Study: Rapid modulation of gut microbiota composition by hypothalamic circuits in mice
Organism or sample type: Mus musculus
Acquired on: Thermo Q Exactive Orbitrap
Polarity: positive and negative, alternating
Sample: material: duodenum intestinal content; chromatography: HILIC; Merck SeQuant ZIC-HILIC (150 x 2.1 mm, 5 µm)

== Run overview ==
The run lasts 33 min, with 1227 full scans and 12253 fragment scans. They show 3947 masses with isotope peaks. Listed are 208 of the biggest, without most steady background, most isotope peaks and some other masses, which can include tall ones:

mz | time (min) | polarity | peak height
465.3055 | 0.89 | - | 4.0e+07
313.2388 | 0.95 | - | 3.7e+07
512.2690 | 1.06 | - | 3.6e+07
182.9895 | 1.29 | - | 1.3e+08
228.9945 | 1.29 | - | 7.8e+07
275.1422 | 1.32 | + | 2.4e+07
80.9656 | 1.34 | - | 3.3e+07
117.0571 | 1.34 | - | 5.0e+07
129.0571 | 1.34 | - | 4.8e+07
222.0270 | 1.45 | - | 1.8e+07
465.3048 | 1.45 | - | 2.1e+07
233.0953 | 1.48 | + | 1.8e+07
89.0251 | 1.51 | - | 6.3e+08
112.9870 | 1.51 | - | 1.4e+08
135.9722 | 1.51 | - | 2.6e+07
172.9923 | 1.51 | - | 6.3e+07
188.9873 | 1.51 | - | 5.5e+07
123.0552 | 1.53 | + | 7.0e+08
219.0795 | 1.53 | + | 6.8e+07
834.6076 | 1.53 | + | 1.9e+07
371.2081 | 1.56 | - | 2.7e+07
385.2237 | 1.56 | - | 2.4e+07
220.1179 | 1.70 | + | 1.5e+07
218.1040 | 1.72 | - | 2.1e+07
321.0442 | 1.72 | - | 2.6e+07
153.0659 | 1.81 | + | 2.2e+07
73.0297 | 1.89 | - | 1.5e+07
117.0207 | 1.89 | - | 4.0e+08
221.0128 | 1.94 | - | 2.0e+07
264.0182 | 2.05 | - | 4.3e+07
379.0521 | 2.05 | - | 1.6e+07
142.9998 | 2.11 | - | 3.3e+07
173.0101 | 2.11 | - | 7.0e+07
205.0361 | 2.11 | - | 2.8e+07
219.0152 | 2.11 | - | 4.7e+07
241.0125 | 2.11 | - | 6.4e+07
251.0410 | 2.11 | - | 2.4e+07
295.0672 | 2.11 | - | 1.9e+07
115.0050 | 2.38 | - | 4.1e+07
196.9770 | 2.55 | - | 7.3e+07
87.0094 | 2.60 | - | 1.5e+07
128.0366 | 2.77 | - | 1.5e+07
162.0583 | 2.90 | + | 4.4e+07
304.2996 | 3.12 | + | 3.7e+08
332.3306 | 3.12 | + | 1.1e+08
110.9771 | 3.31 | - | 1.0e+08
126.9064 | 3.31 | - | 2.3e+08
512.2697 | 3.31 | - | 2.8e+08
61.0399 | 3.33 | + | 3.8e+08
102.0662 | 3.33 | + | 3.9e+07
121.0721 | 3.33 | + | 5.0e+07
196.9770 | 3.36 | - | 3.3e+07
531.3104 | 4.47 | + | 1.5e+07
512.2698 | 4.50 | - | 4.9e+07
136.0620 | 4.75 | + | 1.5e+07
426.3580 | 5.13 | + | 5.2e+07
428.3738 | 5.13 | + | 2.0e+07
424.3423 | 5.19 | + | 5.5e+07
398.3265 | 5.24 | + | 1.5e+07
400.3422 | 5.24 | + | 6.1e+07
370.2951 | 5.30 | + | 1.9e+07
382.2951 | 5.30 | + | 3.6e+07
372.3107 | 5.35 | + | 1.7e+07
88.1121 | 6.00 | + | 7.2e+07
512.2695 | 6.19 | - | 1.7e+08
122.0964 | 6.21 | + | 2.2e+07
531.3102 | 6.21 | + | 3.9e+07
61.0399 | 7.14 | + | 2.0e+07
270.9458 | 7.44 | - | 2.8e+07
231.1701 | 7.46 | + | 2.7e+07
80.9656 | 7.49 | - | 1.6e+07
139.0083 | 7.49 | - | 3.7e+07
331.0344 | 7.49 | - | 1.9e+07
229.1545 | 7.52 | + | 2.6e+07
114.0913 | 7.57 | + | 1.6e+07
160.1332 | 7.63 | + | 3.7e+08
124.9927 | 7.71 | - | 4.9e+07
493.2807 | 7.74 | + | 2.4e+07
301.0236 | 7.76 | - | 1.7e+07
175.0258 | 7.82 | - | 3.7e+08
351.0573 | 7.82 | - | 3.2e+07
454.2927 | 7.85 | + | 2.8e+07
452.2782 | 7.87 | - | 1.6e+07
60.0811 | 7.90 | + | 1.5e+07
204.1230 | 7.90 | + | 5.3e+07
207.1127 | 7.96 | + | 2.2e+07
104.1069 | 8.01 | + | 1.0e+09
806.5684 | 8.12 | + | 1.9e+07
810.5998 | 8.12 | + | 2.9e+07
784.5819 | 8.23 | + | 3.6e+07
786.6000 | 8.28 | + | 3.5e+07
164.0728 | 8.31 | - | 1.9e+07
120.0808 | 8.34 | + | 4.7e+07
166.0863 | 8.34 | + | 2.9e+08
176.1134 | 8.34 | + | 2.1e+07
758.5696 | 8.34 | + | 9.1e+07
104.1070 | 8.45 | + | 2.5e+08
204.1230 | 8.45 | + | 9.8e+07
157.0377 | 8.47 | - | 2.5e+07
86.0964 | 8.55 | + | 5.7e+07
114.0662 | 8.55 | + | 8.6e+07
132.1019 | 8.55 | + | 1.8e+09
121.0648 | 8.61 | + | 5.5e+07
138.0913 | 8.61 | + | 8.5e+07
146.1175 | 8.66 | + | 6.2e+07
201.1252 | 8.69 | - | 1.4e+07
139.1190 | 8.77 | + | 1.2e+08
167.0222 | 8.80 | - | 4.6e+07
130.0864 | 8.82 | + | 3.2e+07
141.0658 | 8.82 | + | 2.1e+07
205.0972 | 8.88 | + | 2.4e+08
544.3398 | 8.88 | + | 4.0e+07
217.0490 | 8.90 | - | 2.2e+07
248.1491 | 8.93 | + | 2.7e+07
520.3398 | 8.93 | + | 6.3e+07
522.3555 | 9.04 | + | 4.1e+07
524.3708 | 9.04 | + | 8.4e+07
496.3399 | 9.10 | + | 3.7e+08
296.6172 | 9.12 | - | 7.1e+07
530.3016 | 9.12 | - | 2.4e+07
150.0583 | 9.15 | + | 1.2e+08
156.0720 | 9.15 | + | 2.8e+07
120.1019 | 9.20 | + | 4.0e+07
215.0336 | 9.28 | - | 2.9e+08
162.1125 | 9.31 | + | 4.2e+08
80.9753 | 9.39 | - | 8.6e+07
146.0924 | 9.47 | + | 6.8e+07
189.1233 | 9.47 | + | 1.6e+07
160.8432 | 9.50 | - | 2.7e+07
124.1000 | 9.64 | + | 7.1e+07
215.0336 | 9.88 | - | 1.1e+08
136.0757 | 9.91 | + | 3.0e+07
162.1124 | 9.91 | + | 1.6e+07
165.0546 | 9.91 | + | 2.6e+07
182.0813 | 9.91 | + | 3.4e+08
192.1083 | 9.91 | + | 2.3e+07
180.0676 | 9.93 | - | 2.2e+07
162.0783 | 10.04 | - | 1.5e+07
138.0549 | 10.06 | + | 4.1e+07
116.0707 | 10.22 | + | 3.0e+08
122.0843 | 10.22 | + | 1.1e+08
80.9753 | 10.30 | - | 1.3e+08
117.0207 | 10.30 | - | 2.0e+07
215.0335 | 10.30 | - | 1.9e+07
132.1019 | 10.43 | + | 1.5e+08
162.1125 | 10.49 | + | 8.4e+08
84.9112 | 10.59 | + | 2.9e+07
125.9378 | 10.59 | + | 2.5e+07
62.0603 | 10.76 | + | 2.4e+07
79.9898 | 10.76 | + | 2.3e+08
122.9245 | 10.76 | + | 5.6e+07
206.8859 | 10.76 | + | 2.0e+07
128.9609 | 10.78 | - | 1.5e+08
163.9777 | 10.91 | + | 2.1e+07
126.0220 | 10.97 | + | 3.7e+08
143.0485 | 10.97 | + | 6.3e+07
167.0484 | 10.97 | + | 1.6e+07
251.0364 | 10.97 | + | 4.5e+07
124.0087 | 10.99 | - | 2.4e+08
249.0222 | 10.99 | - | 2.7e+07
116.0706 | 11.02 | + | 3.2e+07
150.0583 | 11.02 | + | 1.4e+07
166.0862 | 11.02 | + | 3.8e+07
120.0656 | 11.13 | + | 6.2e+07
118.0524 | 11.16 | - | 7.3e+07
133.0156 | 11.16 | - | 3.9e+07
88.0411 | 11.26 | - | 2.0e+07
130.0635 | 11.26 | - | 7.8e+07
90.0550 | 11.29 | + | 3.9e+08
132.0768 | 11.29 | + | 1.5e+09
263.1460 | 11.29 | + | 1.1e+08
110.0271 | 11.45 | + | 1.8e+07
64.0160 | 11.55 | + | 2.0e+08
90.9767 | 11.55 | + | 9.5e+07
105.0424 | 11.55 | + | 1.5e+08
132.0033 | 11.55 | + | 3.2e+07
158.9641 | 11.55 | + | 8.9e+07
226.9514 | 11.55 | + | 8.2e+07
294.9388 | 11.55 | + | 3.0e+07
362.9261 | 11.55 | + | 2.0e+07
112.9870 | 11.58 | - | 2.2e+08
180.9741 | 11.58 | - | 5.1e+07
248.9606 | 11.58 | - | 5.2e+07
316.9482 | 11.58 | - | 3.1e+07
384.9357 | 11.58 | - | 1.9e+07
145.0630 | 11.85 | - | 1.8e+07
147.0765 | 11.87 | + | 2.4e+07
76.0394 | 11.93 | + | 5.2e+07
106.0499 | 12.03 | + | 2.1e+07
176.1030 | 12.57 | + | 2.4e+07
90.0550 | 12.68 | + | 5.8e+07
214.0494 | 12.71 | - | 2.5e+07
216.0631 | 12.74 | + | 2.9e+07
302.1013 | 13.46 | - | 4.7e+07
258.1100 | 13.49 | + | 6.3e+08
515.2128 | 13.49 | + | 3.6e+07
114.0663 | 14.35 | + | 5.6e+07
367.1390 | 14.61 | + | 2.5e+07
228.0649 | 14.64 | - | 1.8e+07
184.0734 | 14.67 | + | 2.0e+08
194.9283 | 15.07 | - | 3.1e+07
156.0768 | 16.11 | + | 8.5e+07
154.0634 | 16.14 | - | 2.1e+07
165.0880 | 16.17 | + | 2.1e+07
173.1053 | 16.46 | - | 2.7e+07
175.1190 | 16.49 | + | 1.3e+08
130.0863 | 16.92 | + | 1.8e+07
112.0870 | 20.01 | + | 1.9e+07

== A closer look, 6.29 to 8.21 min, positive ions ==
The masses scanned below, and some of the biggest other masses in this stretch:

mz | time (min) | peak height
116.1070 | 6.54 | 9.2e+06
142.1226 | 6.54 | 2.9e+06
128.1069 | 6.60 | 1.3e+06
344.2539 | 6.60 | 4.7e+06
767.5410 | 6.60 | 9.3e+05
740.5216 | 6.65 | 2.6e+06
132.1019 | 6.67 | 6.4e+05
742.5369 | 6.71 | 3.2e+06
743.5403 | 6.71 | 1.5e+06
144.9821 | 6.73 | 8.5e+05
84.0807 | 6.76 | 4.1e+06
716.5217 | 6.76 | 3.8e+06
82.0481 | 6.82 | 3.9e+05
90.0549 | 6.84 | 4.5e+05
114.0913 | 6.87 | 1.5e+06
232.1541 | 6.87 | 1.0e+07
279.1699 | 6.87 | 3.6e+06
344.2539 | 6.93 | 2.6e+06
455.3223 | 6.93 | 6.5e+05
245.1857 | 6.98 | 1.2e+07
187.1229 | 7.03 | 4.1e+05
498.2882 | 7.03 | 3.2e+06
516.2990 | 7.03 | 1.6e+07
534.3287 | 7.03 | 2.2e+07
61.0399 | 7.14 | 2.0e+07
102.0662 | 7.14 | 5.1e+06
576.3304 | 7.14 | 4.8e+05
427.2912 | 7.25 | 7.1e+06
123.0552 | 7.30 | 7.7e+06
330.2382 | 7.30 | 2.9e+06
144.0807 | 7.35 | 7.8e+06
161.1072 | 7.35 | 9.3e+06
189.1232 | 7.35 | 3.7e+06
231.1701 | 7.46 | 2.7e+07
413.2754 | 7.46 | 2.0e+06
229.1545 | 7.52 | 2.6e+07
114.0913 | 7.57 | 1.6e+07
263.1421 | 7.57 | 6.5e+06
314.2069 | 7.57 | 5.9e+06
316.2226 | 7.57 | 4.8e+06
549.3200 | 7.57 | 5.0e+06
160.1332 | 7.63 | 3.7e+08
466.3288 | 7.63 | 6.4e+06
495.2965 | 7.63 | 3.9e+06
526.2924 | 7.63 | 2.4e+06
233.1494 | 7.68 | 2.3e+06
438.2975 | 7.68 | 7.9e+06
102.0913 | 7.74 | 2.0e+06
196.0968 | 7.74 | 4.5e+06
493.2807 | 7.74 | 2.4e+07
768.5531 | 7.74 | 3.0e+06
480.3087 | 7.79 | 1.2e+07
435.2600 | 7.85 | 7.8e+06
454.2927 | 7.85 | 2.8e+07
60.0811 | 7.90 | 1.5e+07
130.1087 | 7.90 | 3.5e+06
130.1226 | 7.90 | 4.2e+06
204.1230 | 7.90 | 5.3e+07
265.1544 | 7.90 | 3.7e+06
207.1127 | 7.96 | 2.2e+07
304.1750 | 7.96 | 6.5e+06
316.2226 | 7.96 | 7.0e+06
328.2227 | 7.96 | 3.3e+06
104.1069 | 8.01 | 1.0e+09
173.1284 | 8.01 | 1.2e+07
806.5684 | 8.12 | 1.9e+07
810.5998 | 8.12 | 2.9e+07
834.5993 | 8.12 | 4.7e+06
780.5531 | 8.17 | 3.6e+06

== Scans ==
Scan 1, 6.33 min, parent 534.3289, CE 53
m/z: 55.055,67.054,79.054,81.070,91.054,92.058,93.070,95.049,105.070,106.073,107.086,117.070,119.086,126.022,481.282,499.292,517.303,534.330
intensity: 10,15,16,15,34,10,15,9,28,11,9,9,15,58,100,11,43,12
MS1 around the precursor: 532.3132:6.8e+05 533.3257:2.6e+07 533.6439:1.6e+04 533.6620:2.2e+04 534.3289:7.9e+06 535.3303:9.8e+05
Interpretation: Ion formula C26H49N2O7S+; adduct and structure open. Confidence 0.97. Class: Steroids and steroid derivatives. What was isolated is the M+1 isotope of that ion.

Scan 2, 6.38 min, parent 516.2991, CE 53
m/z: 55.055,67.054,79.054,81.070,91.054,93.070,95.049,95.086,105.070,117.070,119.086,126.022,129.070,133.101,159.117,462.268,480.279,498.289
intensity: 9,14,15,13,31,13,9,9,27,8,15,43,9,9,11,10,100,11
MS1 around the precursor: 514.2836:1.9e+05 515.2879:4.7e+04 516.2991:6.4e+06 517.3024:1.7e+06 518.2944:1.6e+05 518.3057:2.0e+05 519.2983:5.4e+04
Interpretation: Tentatively taurohyocholic acid, CC(CCC(=O)NCCS(=O)(=O)O)C1CCC2C3C(O)C(O)C4CC(O)CCC4(C)C3CCC12C or a related isomer (C26H45NO7S, [M+H]+). Confidence 0.61. Class: Steroids and steroid derivatives.
Assigned peaks: 55.055 = C4H7+ | 67.054 = C5H7+ | 79.054 = C6H7+ | 81.070 = C6H9+ | 91.054 = C7H7+ | 93.070 = C7H9+ | 95.049 = C6H7O+ | 95.086 = C7H11+ | 105.070 = C8H9+ | 117.070 = C9H9+ | 119.086 = C9H11+ | 126.022 = C2H8NO3S+ | 129.070 = C10H9+ | 133.101 = C10H13+ | 159.117 = C12H15+ | 462.268 = C26H40NO4S+ | 480.279 = C26H42NO5S+ | 498.289 = C26H44NO6S+

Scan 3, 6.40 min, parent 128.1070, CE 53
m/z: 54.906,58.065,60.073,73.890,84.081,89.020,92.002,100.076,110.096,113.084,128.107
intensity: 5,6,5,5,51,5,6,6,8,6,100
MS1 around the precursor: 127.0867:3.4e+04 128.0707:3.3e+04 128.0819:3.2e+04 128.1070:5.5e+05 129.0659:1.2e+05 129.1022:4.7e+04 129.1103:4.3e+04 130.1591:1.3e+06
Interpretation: Ion formula C7H14NO+; adduct and structure open. Confidence 0.99.
Assigned peaks: 58.065 = C3H8N+ | 84.081 = C5H10N+ | 100.076 = C5H10NO+ | 110.096 = C7H12N+ | 128.107 = C7H14NO+ (precursor)

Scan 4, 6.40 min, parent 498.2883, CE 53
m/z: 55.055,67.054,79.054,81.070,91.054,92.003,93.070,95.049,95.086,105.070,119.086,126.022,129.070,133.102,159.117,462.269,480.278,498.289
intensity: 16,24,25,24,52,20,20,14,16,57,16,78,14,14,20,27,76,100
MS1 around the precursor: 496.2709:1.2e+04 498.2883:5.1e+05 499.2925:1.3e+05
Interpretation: Appears at about the same time as scan 2, and the two masses fit one molecule, C26H45NO7S, as [M+H]+ there and [M+H-H2O]+ here. Going by this scan only: [M+H-H2O]+ of C26H45NO7S; probably Taurocholic acid, CC(CCC(=O)NCCS(=O)(=O)O)C1CCC2C3C(O)CC4CC(O)CCC4(C)C3CC(O)C12C or a near isomer. Confidence 0.84. Class: Steroids and steroid derivatives.
Structure candidates for C26H45NO7S [M+H-H2O]+, most likely first: Taurocholic acid, CC(CCC(=O)NCCS(=O)(=O)O)C1CCC2C3C(O)CC4CC(O)CCC4(C)C3CC(O)C12C (0.35) | CC(CCC(=O)O)C1CCC2C3C(O)CC4CC(NCCS(=O)(=O)O)CCC4(C)C3CC(O)C12C (0.03) | none of these (0.62)
Assigned peaks: 55.055 = C4H7+ | 67.054 = C5H7+ | 79.054 = C6H7+ | 81.070 = C6H9+ | 91.054 = C7H7+ | 93.070 = C7H9+ | 95.049 = C6H7O+ | 95.086 = C7H11+ | 105.070 = C8H9+ | 119.086 = C9H11+ | 126.022 = C2H8NO3S+ | 129.070 = C10H9+ | 133.102 = C10H13+ | 159.117 = C12H15+ | 480.278 = C26H42NO5S+ | 498.289 = C26H44NO6S+ (precursor)

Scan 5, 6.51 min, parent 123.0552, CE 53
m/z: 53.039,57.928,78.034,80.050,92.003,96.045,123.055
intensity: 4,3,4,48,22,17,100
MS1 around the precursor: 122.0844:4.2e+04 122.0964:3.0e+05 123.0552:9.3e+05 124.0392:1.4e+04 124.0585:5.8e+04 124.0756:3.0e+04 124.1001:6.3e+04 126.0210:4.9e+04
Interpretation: [M+H]+ of C6H6N2O, probably Nicotinamide, NC(=O)c1cccnc1. Confidence 0.88.
Structure candidates for C6H6N2O [M+H]+, most likely first: Nicotinamide, NC(=O)c1cccnc1 (0.88) | Isonicotinamide, NC(=O)c1ccncc1 (0.04) | none of these (0.08)
Assigned peaks: 53.039 = C4H5+ | 78.034 = C5H4N+ | 80.050 = C5H6N+ | 96.045 = C5H6NO+ | 123.055 = C6H7N2O+ (precursor)

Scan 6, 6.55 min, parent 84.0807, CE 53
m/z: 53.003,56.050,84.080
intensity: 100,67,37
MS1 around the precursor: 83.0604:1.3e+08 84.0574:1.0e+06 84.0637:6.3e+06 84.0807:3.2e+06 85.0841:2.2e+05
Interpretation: Ion formula C5H10N+; adduct and structure open. This scan alone may not settle the call. The spectrum may be mixed.

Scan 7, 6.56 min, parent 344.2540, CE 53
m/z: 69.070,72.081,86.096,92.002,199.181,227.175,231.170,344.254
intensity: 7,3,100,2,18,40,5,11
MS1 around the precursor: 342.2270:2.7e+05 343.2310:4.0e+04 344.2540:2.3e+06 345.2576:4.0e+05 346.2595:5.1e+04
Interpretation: Ion C17H34N3O4+, likely [M+H]+ of C17H33N3O4; structure open. Confidence 1.00.
Structure candidates for C17H33N3O4 [M+H]+, most likely first: Ile-Ile-Val, CCC(C)C(N)C(=O)NC(C(=O)NC(C(=O)O)C(C)C)C(C)CC (0.18) | Leu-Ile-Val, CCC(C)C(NC(=O)C(N)CC(C)C)C(=O)NC(C(=O)O)C(C)C (0.07) | Ile-Leu-Val, CCC(C)C(N)C(=O)NC(CC(C)C)C(=O)NC(C(=O)O)C(C)C (0.07) | Leu-Leu-Val, CC(C)CC(N)C(=O)NC(CC(C)C)C(=O)NC(C(=O)O)C(C)C (0.05) | none of these (0.63)
Assigned peaks: 69.070 = C5H9+ | 86.096 = C5H12N+ | 199.181 = C11H23N2O+ | 227.175 = C12H23N2O2+ | 231.170 = C11H23N2O3+ | 344.254 = C17H34N3O4+ (precursor)

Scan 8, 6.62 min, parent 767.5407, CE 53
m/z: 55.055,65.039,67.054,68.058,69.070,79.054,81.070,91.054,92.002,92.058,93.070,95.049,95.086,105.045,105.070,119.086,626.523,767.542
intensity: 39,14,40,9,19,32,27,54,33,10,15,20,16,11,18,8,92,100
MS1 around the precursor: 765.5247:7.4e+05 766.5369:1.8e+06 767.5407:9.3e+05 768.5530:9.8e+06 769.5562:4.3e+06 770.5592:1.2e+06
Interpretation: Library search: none. Formula: undetermined. Mass differences fit C2H8NO4P to 626.523. Small ions: 119.086 C9H11+, 105.070 C8H9+, 105.045 C6H5N2+, 95.086 C7H11+, 95.049 C6H7O+, 93.070 C7H9+, 91.054 C7H7+, 81.070 C6H9+, 79.054 C6H7+, 69.070 C5H9+, 67.054 C5H7+, 65.039 C5H5+, 55.055 C4H7+.

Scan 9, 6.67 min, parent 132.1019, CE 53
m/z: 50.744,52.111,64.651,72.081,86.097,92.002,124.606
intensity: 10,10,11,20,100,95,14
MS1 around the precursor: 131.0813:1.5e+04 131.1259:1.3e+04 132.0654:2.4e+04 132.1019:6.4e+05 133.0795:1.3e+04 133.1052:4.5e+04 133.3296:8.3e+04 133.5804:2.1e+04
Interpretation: Ion C6H14NO2+, likely [M+H]+ of C6H13NO2; structure open. Confidence 0.77. Class: Carboxylic acids and derivatives.
Structure candidates for C6H13NO2 [M+H]+, most likely first: Isoleucine, CCC(C)C(N)C(=O)O (0.27) | Leucine, CC(C)CC(N)C(=O)O (0.03) | none of these (0.70)
Assigned peaks: 72.081 = C4H10N+ | 86.097 = C5H12N+

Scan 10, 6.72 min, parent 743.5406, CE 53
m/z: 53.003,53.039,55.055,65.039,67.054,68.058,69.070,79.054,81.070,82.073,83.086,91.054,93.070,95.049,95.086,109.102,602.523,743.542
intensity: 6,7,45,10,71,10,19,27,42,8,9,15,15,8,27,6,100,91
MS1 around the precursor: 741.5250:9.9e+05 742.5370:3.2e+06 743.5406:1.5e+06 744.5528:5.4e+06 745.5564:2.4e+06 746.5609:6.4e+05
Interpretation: Ion formula C41H77NO8P+; adduct and structure open. Confidence 0.98. Class: Glycerophospholipids. What was isolated is the M+1 isotope of that ion.

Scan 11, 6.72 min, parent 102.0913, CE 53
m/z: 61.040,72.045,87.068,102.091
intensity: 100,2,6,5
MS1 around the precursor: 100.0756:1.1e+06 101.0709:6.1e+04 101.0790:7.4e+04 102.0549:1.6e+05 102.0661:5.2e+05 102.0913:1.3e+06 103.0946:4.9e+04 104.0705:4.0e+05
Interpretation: Best ion formula, uncertain: C5H12NO+. Some main peaks are unassigned, so the spectrum may be mixed.

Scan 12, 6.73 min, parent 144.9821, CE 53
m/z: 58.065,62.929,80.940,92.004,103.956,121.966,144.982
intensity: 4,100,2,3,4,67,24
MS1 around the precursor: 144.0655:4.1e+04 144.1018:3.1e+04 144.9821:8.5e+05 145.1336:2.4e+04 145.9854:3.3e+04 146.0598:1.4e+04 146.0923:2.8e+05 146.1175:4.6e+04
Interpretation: Likely inorganic or metal-containing ion. Confidence 0.80.

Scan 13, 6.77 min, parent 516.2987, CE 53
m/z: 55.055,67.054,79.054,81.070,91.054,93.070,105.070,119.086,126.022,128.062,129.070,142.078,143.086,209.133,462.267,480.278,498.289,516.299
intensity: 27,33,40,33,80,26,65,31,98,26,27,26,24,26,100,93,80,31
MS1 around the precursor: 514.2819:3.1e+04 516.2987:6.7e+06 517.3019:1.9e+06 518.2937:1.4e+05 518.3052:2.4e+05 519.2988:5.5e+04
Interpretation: This mass peaks at the same time as that of scan 4, and the two masses fit one molecule, C26H45NO7S, as [M+H-H2O]+ there and [M+H]+ here. Going by this scan only: Tentatively taurohyocholic acid, CC(CCC(=O)NCCS(=O)(=O)O)C1CCC2C3C(O)C(O)C4CC(O)CCC4(C)C3CCC12C or a related isomer (C26H45NO7S, [M+H]+). Confidence 0.60. Class: Steroids and steroid derivatives.
Assigned peaks: 55.055 = C4H7+ | 67.054 = C5H7+ | 79.054 = C6H7+ | 81.070 = C6H9+ | 91.054 = C7H7+ | 93.070 = C7H9+ | 105.070 = C8H9+ | 119.086 = C9H11+ | 126.022 = C2H8NO3S+ | 128.062 = C10H8+• | 129.070 = C10H9+ | 142.078 = C11H10+• | 143.086 = C11H11+ | 209.133 = C16H17+ | 462.267 = C26H40NO4S+ | 480.278 = C26H42NO5S+ | 498.289 = C26H44NO6S+ | 516.299 = C26H46NO7S+ (precursor)

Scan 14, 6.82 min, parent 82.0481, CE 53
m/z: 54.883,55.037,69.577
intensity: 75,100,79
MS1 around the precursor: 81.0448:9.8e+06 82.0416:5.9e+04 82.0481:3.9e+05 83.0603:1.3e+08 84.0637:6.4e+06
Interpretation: Ion formula C4H5N2+; adduct and structure open. What was isolated is the M+1 isotope of that ion.

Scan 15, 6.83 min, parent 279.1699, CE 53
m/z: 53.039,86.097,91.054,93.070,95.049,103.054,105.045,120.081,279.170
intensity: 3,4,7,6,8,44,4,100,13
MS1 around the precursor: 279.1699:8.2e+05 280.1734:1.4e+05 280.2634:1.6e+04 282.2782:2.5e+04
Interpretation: Tentatively 2-[[(2S)-2-amino-3-phenylpropanoyl]amino]hexanoic acid, CCCCC(NC(=O)C(N)Cc1ccccc1)C(=O)O or a related isomer (C15H22N2O3, [M+H]+). Confidence 0.52. Class: Carboxylic acids and derivatives.
Assigned peaks: 91.054 = C7H7+ | 93.070 = C7H9+ | 95.049 = C6H7O+ | 103.054 = C8H7+ | 105.045 = C6H5N2+ | 120.081 = C8H10N+ | 279.170 = C15H23N2O3+ (precursor)

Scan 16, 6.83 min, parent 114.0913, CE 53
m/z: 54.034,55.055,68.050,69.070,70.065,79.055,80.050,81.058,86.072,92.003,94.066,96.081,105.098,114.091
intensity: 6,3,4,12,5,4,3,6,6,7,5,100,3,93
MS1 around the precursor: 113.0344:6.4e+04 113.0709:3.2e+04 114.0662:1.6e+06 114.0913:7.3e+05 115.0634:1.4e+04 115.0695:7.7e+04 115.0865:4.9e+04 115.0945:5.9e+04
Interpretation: Tentatively 2-Acetylpyrrolidine, CC(=O)C1CCCN1 (C6H11NO, [M+H]+). Confidence 0.54. The spectrum may be mixed.
Structure candidates for C6H11NO [M+H]+, most likely first: 2-Acetylpyrrolidine, CC(=O)C1CCCN1 (0.54) | 2-[[(1E)-buta-1,3-dienyl]amino]ethanol, C=CC=CNCCO (0.06) | 3-(ethenylamino)butan-2-one, C=CNC(C)C(C)=O (0.03) | none of these (0.37)
Assigned peaks: 54.034 = C3H4N+ | 68.050 = C4H6N+ | 69.070 = C5H9+ | 70.065 = C4H8N+ | 96.081 = C6H10N+ | 114.091 = C6H12NO+ (precursor)

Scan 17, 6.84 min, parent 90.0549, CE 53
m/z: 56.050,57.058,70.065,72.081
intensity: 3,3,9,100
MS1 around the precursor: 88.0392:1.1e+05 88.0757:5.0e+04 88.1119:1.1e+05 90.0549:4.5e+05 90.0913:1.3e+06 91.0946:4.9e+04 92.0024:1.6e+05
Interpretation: Ion formula C3H8NO2+; adduct and structure open. Some main peaks are unassigned, so the spectrum may be mixed. The spectrum may be mixed.

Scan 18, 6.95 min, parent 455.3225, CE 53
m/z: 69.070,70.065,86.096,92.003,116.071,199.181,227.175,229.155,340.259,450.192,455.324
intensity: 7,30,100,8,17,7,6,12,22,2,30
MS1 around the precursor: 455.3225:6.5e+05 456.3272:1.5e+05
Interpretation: Ion C23H43N4O5+, likely [M+H]+ of C23H42N4O5; structure open. Confidence 0.94. Class: Polypeptides.
Assigned peaks: 69.070 = C5H9+ | 70.065 = C4H8N+ | 86.096 = C5H12N+ | 116.071 = C5H10NO2+ | 199.181 = C11H23N2O+ | 227.175 = C12H23N2O2+ | 229.155 = C11H21N2O3+ | 340.259 = C18H34N3O3+ | 455.324 = C23H43N4O5+ (precursor)

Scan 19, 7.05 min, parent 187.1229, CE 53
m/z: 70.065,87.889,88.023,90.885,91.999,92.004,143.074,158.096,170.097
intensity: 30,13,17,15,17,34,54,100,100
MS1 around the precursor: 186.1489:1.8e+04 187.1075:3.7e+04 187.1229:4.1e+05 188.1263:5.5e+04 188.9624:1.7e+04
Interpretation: Ion C12H15N2+, likely [M+H]+ of C12H14N2; structure open. Confidence 0.97.
Structure candidates for C12H14N2 [M+H]+, most likely first: Tetrahydroharman, CC1NCCc2c1[nH]c1ccccc21 (0.25) | none of these (0.75)
Assigned peaks: 70.065 = C4H8N+ | 143.074 = C10H9N+• | 158.096 = C11H12N+ | 170.097 = C12H12N+

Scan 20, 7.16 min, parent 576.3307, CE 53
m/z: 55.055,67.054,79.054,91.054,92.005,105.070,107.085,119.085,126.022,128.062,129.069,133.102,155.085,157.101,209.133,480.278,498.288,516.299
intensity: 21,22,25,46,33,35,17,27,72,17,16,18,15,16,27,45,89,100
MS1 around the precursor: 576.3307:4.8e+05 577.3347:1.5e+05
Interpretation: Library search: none. Formula: undetermined. Small ions: 157.101 C12H13+, 119.085 C9H11+, 107.085 C8H11+, 105.070 C8H9+, 91.054 C7H7+, 79.054 C6H7+, 67.054 C5H7+, 55.055 C4H7+.

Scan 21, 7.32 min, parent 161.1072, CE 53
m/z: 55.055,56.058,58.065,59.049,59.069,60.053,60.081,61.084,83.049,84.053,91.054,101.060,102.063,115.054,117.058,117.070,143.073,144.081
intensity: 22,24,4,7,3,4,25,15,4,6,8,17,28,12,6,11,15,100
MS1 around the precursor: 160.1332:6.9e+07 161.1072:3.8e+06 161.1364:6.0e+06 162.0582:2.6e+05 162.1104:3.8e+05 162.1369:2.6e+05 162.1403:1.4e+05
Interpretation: Ion formula C10H13N2+; adduct and structure open. Confidence 1.00. Class: Indoles and derivatives.
Structure candidates for C10H12N2 [M+H]+, most likely first: Tryptamine, NCCc1c[nH]c2ccccc12 (0.07) | Anatabine, C1=CCC(c2cccnc2)NC1 (0.05) | none of these (0.88)
Assigned peaks: 55.055 = C4H7+ | 91.054 = C7H7+ | 115.054 = C9H7+ | 117.070 = C9H9+ | 143.073 = C10H9N+• | 144.081 = C10H10N+

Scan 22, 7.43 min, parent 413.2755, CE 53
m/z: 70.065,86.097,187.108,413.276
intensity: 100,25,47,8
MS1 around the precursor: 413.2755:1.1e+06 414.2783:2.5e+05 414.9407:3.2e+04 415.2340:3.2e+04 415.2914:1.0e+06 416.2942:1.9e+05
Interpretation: Tentatively CCC(C)C(NC(=O)C(N)CC(C)C)C(=O)N1CCCC1C(=O)NC(C)C(=O)O or a related isomer (C20H36N4O5, [M+H]+). Confidence 0.52.
Structure candidates for C20H36N4O5 [M+H]+, most likely first: CCC(C)C(NC(=O)C(N)CC(C)C)C(=O)N1CCCC1C(=O)NC(C)C(=O)O (0.18) | CCC(C)C(N)C(=O)NC(C(=O)N1CCCC1C(=O)NC(C)C(=O)O)C(C)CC (in silico) (0.06) | none of these (0.76)
Assigned peaks: 70.065 = C4H8N+ | 86.097 = C5H12N+ | 187.108 = C8H15N2O3+ | 413.276 = C20H37N4O5+ (precursor)

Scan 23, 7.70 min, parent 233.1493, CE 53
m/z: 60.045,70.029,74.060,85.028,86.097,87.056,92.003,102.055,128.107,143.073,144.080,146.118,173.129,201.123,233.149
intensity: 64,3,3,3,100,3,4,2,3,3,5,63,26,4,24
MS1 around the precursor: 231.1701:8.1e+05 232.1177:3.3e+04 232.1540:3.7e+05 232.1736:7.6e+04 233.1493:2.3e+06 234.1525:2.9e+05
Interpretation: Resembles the [M+H]+ spectrum of Serylleucine (CC(C)CC(NC(=O)C(N)CO)C(=O)O, m/z 219.1339); the precursor differs by +CH2. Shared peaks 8, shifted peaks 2. Ion C10H21N2O4+, neutral C10H20N2O4. Likely change: one more CH2 (methylated form or homolog). The formula is firmer than the structure.
Assigned peaks: 60.045 = C2H6NO+ | 70.029 = C3H4NO+ | 74.060 = C3H8NO+ | 86.097 = C5H12N+ | 87.056 = C3H7N2O+ | 128.107 = C7H14NO+ | 144.080 = C10H10N+ | 146.118 = C7H16NO2+ | 173.129 = C8H17N2O2+ | 201.123 = C9H17N2O3+ | 233.149 = C10H21N2O4+ (precursor)

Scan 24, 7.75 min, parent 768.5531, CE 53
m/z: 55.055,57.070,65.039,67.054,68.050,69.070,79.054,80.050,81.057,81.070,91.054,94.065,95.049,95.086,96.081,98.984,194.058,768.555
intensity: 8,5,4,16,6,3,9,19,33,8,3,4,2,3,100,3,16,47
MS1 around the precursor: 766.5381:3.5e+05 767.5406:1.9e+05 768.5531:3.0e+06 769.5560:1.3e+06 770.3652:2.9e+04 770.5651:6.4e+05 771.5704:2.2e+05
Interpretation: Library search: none. Formula: undetermined. Small ions: 96.081 C6H10N+, 81.070 C6H9+, 80.050 C5H6N+, 79.054 C6H7+, 68.050 C4H6N+, 67.054 C5H7+, 55.055 C4H7+.

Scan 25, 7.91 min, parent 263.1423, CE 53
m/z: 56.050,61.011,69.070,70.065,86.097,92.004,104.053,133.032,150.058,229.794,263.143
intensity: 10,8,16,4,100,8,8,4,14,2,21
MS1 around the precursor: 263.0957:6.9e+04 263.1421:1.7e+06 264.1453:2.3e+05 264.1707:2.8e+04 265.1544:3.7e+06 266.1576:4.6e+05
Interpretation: Ion C11H23N2O3S+, likely [M+H]+ of C11H22N2O3S; structure open. Confidence 0.91. Class: Carboxylic acids and derivatives.
Structure candidates for C11H22N2O3S [M+H]+, most likely first: Leu-met, CSCCC(NC(=O)C(N)CC(C)C)C(=O)O (0.17) | H-Ile-Met-OH, CCC(C)C(N)C(=O)NC(CCSC)C(=O)O (0.07) | none of these (0.76)
Assigned peaks: 56.050 = C3H6N+ | 61.011 = C2H5S+ | 69.070 = C5H9+ | 70.065 = C4H8N+ | 86.097 = C5H12N+ | 104.053 = C4H10NS+ | 133.032 = C5H9O2S+ | 150.058 = C5H12NO2S+ | 263.143 = C11H23N2O3S+ (precursor)

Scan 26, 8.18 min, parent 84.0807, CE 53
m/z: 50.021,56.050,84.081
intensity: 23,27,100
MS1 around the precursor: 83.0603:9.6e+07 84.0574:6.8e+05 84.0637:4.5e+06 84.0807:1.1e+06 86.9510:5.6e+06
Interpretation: Ion formula C5H10N+; adduct and structure open. This scan alone may not settle the call. Confidence 0.98. The spectrum may be mixed.
Structure candidates for C5H11NO [M+H-H2O]+, most likely first: Isovaleramide, CC(C)CC(N)=O (0.18) | N-Butylformamide, CCCCNC=O (0.04) | none of these (0.78)
Assigned peaks: 56.050 = C3H6N+ | 84.081 = C5H10N+ (precursor)

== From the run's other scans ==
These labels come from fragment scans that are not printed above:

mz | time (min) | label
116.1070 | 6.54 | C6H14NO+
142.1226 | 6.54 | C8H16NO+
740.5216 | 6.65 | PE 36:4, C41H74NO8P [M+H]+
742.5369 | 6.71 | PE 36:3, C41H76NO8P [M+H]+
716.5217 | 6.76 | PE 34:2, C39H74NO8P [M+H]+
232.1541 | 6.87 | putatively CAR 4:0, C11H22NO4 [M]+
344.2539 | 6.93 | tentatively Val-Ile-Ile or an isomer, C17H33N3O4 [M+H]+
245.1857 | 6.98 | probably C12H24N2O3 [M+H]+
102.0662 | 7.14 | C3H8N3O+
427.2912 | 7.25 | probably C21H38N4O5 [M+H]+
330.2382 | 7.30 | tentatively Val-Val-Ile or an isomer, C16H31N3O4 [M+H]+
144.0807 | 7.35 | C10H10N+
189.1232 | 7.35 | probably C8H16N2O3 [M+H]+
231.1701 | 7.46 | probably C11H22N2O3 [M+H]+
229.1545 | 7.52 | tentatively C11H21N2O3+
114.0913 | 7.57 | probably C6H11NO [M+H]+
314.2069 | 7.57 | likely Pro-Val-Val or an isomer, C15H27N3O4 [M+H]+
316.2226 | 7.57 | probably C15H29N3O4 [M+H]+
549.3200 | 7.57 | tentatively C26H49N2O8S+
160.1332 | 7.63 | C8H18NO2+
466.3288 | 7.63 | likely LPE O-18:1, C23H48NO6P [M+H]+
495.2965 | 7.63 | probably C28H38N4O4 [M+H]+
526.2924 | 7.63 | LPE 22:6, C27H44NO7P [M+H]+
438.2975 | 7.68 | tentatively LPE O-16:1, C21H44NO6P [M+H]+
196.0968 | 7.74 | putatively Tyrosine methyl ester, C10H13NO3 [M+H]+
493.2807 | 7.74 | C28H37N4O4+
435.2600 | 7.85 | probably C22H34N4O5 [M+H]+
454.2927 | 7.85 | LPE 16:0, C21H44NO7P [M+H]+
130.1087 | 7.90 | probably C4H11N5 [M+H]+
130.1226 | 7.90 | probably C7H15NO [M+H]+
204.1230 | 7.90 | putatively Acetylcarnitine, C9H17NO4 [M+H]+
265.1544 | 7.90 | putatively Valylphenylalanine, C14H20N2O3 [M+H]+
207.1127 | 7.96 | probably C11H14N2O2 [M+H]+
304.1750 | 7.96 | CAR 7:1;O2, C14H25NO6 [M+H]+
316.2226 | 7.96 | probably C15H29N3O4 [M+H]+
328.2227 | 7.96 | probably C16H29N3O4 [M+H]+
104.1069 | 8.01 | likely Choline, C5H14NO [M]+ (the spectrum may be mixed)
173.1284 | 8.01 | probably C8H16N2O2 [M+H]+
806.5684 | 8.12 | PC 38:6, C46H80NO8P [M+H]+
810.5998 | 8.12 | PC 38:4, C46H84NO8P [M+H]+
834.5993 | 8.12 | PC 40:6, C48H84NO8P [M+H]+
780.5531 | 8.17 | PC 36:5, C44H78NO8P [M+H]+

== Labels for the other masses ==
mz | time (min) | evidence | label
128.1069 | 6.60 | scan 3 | C7H14NO+
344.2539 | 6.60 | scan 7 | probably C17H33N3O4 [M+H]+
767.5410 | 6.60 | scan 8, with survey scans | probably an isotope peak of 766.5370
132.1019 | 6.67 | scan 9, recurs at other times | probably C6H13NO2 [M+H]+ (perhaps background, or a peak's tail)
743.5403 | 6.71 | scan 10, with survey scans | probably an isotope peak of 742.5369
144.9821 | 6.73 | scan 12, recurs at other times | probably an inorganic or metal-containing ion (perhaps background, or a peak's tail)
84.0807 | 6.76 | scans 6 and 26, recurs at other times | probably C5H10N+ (the spectrum may be mixed) (perhaps background, or a peak's tail)
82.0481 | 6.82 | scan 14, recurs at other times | perhaps an isotope peak of C4H5N2+ (perhaps background, or a peak's tail)
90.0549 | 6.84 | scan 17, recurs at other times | probably C3H8NO2+ (the spectrum may be mixed) (perhaps background, or a peak's tail)
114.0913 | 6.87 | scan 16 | tentatively 2-Acetylpyrrolidine, C6H11NO [M+H]+ (the spectrum may be mixed)
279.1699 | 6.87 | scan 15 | tentatively 2-[[(2S)-2-amino-3-phenylpropanoyl]amino]hexanoic acid or an isomer, C15H22N2O3 [M+H]+
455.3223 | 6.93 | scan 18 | probably C23H42N4O5 [M+H]+
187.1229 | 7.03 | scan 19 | probably C12H14N2 [M+H]+
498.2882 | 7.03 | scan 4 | likely Taurocholic acid or an isomer, C26H45NO7S [M+H-H2O]+
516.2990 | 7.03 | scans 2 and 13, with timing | tentatively taurohyocholic acid or an isomer, C26H45NO7S [M+H]+, though it may just be [M+H]+ of the molecule that gives 498.2882 (likely Taurocholic acid or an isomer)
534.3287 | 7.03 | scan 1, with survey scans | probably an isotope peak of 533.3257
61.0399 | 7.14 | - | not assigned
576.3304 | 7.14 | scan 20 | not assigned
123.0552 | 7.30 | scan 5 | likely Nicotinamide, C6H6N2O [M+H]+
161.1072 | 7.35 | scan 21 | C10H13N2+
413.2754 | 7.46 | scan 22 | tentatively CCC(C)C(NC(=O)C(N)CC(C)C)C(=O)N1CCCC1C(=O)NC(C)C(=O)O or an isomer, C20H36N4O5 [M+H]+
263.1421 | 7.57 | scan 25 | probably C11H22N2O3S [M+H]+
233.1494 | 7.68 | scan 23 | probably C10H20N2O4 [M+H]+
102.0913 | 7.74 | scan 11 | tentatively C5H12NO+ (the spectrum may be mixed)
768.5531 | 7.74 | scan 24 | not assigned
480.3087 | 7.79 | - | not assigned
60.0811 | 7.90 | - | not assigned